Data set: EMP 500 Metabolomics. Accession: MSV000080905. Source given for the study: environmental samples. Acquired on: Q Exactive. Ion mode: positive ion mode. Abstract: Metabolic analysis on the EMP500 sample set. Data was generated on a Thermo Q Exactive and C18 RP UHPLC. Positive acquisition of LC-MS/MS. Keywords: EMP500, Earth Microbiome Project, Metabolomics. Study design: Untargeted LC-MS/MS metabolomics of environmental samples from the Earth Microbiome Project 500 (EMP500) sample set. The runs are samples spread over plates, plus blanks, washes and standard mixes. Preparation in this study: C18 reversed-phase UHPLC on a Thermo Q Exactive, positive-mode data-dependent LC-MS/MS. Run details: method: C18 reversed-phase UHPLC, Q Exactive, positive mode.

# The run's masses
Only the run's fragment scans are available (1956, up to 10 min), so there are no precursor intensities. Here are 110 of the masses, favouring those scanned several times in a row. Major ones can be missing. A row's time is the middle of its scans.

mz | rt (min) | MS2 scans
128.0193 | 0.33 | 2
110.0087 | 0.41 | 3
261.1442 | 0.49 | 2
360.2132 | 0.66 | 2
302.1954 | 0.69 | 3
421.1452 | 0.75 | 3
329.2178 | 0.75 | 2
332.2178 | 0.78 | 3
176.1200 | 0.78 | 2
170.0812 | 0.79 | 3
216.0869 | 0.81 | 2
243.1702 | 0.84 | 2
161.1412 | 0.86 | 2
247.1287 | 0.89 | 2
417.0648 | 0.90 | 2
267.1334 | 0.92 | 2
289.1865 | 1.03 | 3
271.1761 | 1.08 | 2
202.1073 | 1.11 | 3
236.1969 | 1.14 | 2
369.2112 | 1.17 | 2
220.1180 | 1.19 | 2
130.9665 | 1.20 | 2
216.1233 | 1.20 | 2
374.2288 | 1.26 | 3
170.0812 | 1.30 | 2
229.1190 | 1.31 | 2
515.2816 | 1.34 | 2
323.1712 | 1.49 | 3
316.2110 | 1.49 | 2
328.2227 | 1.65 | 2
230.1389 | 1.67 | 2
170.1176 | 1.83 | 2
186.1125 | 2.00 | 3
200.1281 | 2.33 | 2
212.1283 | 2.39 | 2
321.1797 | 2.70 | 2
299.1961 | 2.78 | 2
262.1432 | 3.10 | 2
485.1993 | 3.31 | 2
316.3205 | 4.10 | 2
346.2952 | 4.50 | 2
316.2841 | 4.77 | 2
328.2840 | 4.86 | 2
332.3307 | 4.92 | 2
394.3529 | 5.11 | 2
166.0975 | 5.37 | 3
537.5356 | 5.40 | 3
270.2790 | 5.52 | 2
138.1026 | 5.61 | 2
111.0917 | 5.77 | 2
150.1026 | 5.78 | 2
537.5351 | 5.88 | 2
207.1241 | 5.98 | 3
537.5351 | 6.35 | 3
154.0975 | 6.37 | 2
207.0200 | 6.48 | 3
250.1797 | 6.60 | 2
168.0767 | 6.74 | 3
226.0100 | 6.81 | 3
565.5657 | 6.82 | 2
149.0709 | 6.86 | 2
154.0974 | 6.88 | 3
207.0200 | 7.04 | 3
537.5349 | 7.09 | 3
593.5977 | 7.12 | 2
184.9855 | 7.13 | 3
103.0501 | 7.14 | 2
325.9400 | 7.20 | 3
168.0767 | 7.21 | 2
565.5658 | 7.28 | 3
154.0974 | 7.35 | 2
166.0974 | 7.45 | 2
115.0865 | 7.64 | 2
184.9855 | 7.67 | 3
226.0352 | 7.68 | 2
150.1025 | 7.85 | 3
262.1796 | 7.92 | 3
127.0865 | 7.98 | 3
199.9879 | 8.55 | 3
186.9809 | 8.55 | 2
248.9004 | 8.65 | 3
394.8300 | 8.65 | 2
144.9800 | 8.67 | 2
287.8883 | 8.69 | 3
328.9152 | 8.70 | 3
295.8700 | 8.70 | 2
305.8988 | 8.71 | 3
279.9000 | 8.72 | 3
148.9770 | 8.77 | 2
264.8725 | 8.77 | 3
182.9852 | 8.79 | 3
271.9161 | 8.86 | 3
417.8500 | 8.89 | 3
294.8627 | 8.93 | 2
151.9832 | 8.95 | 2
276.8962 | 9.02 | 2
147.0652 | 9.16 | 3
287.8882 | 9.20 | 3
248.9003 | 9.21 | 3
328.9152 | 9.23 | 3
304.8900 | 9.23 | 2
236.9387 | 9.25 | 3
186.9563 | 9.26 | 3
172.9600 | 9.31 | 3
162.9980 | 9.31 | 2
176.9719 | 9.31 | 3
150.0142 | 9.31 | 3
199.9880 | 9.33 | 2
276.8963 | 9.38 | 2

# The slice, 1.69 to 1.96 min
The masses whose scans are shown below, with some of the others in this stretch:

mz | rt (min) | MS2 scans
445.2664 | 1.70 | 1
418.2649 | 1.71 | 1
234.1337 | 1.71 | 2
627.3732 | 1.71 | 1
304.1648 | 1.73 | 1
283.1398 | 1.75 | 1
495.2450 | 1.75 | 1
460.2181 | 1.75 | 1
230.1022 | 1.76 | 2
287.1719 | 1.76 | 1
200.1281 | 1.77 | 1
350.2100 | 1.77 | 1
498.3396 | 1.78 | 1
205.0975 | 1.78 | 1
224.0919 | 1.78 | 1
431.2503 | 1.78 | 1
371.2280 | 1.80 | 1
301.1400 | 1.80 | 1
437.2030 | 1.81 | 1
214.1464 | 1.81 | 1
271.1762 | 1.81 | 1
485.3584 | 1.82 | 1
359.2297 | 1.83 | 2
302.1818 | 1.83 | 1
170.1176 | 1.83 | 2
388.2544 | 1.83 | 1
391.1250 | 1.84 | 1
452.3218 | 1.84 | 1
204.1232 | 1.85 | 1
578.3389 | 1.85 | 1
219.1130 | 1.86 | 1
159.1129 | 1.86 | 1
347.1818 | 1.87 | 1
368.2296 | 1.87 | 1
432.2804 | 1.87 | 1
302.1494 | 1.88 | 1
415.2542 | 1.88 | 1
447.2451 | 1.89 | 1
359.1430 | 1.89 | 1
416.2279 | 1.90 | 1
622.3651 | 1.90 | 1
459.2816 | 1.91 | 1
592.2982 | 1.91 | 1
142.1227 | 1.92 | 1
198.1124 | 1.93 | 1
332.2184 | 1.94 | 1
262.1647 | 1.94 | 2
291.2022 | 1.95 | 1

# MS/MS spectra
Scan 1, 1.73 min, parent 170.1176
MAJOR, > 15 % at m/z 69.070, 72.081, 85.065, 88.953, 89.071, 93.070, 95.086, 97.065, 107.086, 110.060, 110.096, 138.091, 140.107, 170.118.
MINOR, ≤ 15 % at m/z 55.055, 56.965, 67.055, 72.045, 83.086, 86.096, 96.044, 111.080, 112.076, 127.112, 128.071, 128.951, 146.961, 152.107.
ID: Assigned ions: 138.091 C8H12NO+, 110.060 C6H8NO+, 95.086 C7H11+. The ion is C9H16NO2+.

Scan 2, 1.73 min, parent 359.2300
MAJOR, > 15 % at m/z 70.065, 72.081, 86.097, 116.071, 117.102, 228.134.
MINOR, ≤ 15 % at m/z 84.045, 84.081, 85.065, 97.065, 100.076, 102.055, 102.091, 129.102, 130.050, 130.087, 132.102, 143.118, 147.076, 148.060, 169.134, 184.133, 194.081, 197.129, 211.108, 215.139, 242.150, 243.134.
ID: Peaks explained: 228.134 C10H18N3O3+, 86.097 C5H12N+, 72.081 C4H10N+, 70.065 C4H8N+. C16H31N4O5+; most likely C16H30N4O5 as [M+H]+. No structure assigned.

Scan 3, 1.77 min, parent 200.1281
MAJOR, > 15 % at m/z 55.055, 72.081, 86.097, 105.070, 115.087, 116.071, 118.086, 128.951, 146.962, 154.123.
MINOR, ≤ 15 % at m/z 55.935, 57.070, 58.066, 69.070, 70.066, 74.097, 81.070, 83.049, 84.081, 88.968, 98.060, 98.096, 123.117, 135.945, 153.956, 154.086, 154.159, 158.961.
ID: Fragments: 118.086 C5H12NO2+, 72.081 C4H10N+. C10H18NO3+; most likely C10H17NO3 as [M+H]+. No structure assigned. Class: Carboxylic acids and derivatives.

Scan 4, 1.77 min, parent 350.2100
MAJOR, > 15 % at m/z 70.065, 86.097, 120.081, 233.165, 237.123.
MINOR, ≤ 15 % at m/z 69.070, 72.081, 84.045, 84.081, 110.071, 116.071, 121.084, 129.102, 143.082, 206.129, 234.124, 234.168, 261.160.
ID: By mass alone: 120.081 C8H10N+, 116.071 C5H10NO2+, 110.071 C5H8N3+, 86.097 C5H12N+, 70.065 C4H8N+. Commonly read as 120.081 (phenylalanine immonium), 86.097 (leucine or isoleucine immonium), 70.065 (proline immonium), though other structures fit.

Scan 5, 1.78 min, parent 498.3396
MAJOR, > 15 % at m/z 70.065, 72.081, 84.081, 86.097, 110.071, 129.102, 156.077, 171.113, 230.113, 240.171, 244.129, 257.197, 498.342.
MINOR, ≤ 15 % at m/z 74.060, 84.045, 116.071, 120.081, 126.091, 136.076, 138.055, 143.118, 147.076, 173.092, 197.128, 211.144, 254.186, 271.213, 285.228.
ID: C23H44N7O5+; most likely C23H43N7O5 as [M+H]+. No structure assigned. Class: Polypeptides. This scan alone may not settle the call.

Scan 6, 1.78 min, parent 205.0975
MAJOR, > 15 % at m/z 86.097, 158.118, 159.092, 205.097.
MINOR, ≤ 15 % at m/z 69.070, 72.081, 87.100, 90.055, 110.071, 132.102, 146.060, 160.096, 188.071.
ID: Losses from the precursor: CH2O2 to 159.092. C11H13N2O2+; most likely C11H12N2O2 as [M+H]+. No structure assigned.

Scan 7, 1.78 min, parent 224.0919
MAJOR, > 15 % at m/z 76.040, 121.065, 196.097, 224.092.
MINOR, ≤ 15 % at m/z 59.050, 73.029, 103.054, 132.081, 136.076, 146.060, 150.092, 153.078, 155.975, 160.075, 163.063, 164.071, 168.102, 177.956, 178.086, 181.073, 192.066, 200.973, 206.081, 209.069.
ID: Fragments: 196.097 C10H14NO3+, 178.086 C10H12NO2+, 121.065 C8H9O+, 76.040 C2H6NO2+. C11H14NO4+; most likely C11H13NO4 as [M+H]+. No structure assigned.
Possible structures for C11H13NO4 [M+H]+ (probability):
- O=C(O)CNC(=O)C(O)Cc1ccccc1 (in silico) 18%
- something else 82%

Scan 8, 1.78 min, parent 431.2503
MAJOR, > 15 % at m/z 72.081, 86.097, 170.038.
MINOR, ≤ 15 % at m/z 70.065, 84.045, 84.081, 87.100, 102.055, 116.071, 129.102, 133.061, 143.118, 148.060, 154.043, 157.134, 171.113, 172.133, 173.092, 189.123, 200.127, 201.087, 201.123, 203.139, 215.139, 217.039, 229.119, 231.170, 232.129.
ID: Assigned product ions: 86.097 C5H12N+, 72.081 C4H10N+, 70.065 C4H8N+. [M+H]+ of C19H34N4O7; a weak lead is CCC(C)C(N)C(=O)NC(C)C(=O)NC(C(=O)NC(CCC(=O)O)C(=O)O)C(C)C or something close to it.

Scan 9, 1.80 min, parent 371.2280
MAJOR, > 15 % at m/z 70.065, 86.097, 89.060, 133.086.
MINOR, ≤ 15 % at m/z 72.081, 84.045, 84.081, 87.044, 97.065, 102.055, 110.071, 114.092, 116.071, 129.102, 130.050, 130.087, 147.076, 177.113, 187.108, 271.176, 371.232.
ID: By mass alone: 133.086 C6H13O3+, 89.060 C4H9O2+, 86.097 C5H12N+, 72.081 C4H10N+, 70.065 C4H8N+. Commonly read as 133.086 (polyethylene glycol unit), 89.060 (polyethylene glycol unit), 86.097 (leucine or isoleucine immonium), though other structures fit. Formula candidates: C17H31N4O5+, score 0.18.

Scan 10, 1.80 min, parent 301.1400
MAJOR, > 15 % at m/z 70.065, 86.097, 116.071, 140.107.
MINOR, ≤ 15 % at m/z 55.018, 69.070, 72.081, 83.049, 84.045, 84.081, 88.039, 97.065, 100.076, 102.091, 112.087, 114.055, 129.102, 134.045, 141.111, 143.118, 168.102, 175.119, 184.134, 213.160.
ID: Peaks explained: 140.107 C8H14NO+, 116.071 C5H10NO2+, 86.097 C5H12N+, 70.065 C4H8N+. Ion formula probably C13H21N2O6+.

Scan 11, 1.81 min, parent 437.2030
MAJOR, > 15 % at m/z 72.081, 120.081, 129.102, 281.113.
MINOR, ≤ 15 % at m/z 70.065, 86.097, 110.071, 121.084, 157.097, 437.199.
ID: Assigned ions: 281.113 C13H17N2O5+, 129.102 C6H13N2O+, 120.081 C8H10N+, 72.081 C4H10N+. C20H29N4O7+; most likely C20H28N4O7 as [M+H]+. No structure assigned.
Possible structures for C20H28N4O7 [M+H]+ (probability):
- CC(C)C(NC(=O)CN)C(=O)NC(CC(=O)O)C(=O)NC(Cc1ccccc1)C(=O)O (in silico) 15%
- something else 85%

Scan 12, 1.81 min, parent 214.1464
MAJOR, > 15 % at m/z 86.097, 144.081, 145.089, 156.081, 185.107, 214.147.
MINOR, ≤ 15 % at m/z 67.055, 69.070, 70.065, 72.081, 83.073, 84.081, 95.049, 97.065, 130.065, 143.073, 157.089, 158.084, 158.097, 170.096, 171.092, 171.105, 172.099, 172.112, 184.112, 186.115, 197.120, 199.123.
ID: Losses from the precursor: C2H4 to 186.115, C3H6 to 172.099, C4H8 to 158.084. By mass alone: 171.092 C11H11N2+, 170.096 C12H12N+, 158.097 C11H12N+, 156.081 C11H10N+, 144.081 C10H10N+.

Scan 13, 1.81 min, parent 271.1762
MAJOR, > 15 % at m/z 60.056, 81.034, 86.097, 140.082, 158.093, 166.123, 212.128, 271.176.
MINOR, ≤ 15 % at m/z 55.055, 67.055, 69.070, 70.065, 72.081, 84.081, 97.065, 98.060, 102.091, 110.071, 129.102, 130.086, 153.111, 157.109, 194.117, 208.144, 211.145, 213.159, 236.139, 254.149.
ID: Peaks explained: 212.128 C11H18NO3+, 166.123 C10H16NO+, 158.093 C6H12N3O2+. The ion is C12H23N4O3+.

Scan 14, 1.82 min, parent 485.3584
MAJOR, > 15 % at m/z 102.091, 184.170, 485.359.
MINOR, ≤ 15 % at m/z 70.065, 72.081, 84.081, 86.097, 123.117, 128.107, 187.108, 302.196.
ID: Assigned product ions: 302.196 C15H28NO5+, 184.170 C11H22NO+, 123.117 C9H15+, 102.091 C5H12NO+, 86.097 C5H12N+, 70.065 C4H8N+. [M+H]+ of C26H48N2O6; best candidate, uncertain: CC1(C)CC(OC(=O)CCC(=O)OC2CC(C)(C)N(CCO)C(C)(C)C2)CC(C)(C)N1CCO.
Possible structures for C26H48N2O6 [M+H]+ (probability):
- CC1(C)CC(OC(=O)CCC(=O)OC2CC(C)(C)N(CCO)C(C)(C)C2)CC(C)(C)N1CCO 61%
- CCON1C(C)(C)CC(OC(=O)CCC(=O)OC2CC(C)(C)N(OCC)C(C)(C)C2)CC1(C)C 5%
- something else 34%

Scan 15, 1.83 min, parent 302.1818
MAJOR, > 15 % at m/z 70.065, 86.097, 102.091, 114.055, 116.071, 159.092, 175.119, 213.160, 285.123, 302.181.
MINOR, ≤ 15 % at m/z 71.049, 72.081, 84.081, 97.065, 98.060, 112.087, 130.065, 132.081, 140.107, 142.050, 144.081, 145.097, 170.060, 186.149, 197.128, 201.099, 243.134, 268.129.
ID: By mass alone: 112.087 C5H10N3+, 102.091 C5H12NO+, 86.097 C5H12N+, 84.081 C5H10N+, 70.065 C4H8N+. Commonly read as 86.097 (leucine or isoleucine immonium), 84.081 (lysine or pipecolate immonium), 70.065 (proline immonium), though other structures fit. Formula candidates: C12H24N5O4+, score 0.18.

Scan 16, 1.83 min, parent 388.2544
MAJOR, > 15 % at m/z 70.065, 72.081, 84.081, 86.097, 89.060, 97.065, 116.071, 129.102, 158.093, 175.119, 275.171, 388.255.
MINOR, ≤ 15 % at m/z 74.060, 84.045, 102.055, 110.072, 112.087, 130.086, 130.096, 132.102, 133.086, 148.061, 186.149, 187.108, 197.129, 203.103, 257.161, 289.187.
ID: Ion formula probably C16H38NO9+. This scan alone may not settle the call.

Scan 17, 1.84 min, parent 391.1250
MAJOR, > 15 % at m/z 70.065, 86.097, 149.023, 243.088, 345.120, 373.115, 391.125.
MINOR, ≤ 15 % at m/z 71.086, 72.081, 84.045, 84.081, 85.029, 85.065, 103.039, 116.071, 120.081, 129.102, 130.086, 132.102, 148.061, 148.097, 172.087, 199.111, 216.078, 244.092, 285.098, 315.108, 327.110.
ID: Losses from the precursor: H2O to 373.115, CH2O2 to 345.120. [M+H]+ of C17H18N4O7; a weak lead is Cc1cc2nc3c(=O)[nH]c(=O)nc-3n(CC(O)C(O)C(O)C(=O)O)c2cc1C or something close to it. Class: Pteridines and derivatives.
Possible structures for C17H18N4O7 [M+H]+ (probability):
- Cc1cc2nc3c(=O)[nH]c(=O)nc-3n(CC(O)C(O)C(O)C(=O)O)c2cc1C 39%
- something else 61%

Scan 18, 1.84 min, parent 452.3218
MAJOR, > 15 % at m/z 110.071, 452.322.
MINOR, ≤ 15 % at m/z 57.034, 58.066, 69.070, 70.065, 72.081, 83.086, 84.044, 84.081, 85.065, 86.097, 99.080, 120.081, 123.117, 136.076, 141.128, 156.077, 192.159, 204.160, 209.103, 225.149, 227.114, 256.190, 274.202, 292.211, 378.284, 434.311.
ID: Losses from the precursor: H2O to 434.311. By mass alone: 141.128 C9H17O+, 110.071 C5H8N3+, 86.097 C5H12N+, 70.065 C4H8N+, 57.034 C3H5O+. Commonly read as 110.071 (histidine immonium), 86.097 (leucine or isoleucine immonium), 70.065 (proline immonium), though other structures fit.

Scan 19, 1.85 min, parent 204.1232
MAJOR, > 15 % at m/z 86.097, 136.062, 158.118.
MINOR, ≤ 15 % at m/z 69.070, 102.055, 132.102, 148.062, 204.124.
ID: Fragment formulas: 158.118 C8H16NO2+, 132.102 C6H14NO2+, 86.097 C5H12N+. The ion is C9H18NO4+. Class: Carboxylic acids and derivatives.

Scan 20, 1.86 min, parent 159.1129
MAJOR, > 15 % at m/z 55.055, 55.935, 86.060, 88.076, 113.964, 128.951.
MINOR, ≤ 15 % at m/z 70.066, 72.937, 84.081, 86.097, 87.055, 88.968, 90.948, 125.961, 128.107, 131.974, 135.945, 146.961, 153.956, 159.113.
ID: Fragments: 88.076 C4H10NO+, 55.055 C4H7+. C7H15N2O2+; most likely C7H14N2O2 as [M+H]+. No structure assigned.

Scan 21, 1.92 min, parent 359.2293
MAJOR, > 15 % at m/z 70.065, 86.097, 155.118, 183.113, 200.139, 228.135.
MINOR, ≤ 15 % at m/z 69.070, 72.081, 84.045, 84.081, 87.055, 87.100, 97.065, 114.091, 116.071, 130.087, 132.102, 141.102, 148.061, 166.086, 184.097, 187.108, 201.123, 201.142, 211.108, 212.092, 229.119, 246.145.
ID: Assigned product ions: 200.139 C9H18N3O2+, 86.097 C5H12N+. [M+H]+ of C16H30N4O5; a weak lead is Leu-Asn-Ile, CCC(C)C(NC(=O)C(CC(N)=O)NC(=O)C(N)CC(C)C)C(=O)O or something close to it.
Possible structures for C16H30N4O5 [M+H]+ (probability):
- Leu-Asn-Ile, CCC(C)C(NC(=O)C(CC(N)=O)NC(=O)C(N)CC(C)C)C(=O)O 17%
- Ile-Asn-Ile, CCC(C)C(N)C(=O)NC(CC(N)=O)C(=O)NC(C(=O)O)C(C)CC 12%
- Ile-Asn-Leu, CCC(C)C(N)C(=O)NC(CC(N)=O)C(=O)NC(CC(C)C)C(=O)O 7%
- Leu-Asn-Leu, CC(C)CC(N)C(=O)NC(CC(N)=O)C(=O)NC(CC(C)C)C(=O)O 6%
- something else 58%

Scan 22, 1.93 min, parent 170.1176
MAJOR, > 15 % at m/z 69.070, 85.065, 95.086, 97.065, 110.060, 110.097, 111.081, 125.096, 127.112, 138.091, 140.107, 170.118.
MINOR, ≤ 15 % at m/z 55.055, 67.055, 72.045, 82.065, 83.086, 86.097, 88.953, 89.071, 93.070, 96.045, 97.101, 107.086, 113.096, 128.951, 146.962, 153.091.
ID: Fragment formulas: 138.091 C8H12NO+, 110.060 C6H8NO+, 95.086 C7H11+. C9H16NO2+; most likely C9H15NO2 as [M+H]+. No structure assigned.

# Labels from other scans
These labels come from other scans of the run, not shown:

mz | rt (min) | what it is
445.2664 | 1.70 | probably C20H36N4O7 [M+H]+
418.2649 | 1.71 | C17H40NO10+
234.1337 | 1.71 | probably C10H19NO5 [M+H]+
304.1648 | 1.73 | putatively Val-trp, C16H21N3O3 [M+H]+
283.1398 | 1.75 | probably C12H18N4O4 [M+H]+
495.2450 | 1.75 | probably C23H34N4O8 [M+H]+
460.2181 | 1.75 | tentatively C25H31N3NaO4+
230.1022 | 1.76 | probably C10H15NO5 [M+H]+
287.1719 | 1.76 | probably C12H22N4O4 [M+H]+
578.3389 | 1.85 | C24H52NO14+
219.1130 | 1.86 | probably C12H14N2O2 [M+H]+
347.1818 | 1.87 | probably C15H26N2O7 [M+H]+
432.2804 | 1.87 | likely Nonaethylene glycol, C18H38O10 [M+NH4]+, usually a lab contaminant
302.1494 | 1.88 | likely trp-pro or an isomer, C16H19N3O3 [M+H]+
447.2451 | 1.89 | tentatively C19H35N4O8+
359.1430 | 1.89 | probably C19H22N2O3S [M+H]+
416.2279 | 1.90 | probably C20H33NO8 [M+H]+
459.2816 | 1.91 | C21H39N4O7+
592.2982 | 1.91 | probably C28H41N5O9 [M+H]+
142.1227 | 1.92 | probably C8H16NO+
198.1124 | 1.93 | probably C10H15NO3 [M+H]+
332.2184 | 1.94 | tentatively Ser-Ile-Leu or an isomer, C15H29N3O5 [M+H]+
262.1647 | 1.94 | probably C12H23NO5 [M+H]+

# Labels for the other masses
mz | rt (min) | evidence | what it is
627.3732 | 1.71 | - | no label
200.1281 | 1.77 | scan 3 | probably C10H17NO3 [M+H]+
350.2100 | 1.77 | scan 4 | no label
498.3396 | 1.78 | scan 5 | probably C23H43N7O5 [M+H]+
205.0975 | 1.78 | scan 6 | probably C11H12N2O2 [M+H]+
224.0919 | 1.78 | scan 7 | probably C11H13NO4 [M+H]+
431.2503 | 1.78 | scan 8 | tentatively CCC(C)C(N)C(=O)NC(C)C(=O)NC(C(=O)NC(CCC(=O)O)C(=O)O)C(C)C or an isomer, C19H34N4O7 [M+H]+
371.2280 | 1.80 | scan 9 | no label
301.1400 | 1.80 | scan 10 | tentatively C13H21N2O6+
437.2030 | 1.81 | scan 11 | probably C20H28N4O7 [M+H]+
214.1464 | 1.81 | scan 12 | no label
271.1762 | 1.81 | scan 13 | C12H23N4O3+
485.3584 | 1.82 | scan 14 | tentatively CC1(C)CC(OC(=O)CCC(=O)OC2CC(C)(C)N(CCO)C(C)(C)C2)CC(C)(C)N1CCO, C26H48N2O6 [M+H]+, usually a lab contaminant
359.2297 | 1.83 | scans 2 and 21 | tentatively Leu-Asn-Ile or an isomer, C16H30N4O5 [M+H]+
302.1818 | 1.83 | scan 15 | no label
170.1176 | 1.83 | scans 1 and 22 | probably C9H15NO2 [M+H]+
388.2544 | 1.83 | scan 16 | tentatively C16H38NO9+
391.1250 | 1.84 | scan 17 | tentatively Cc1cc2nc3c(=O)[nH]c(=O)nc-3n(CC(O)C(O)C(O)C(=O)O)c2cc1C or an isomer, C17H18N4O7 [M+H]+
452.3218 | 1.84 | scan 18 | no label
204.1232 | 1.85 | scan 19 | C9H18NO4+
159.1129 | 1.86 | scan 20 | probably C7H14N2O2 [M+H]+
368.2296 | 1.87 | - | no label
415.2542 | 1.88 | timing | probably [M+H]+ of the molecule that gives 432.2804 (likely Nonaethylene glycol), usually a lab contaminant
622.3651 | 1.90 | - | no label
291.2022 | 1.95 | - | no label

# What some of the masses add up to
- At 1.87 min, 2 masses probably come from one molecule, likely Nonaethylene glycol (C18H38O10), usually a lab contaminant: 432.2804 [M+NH4]+ and 415.2542 [M+H]+.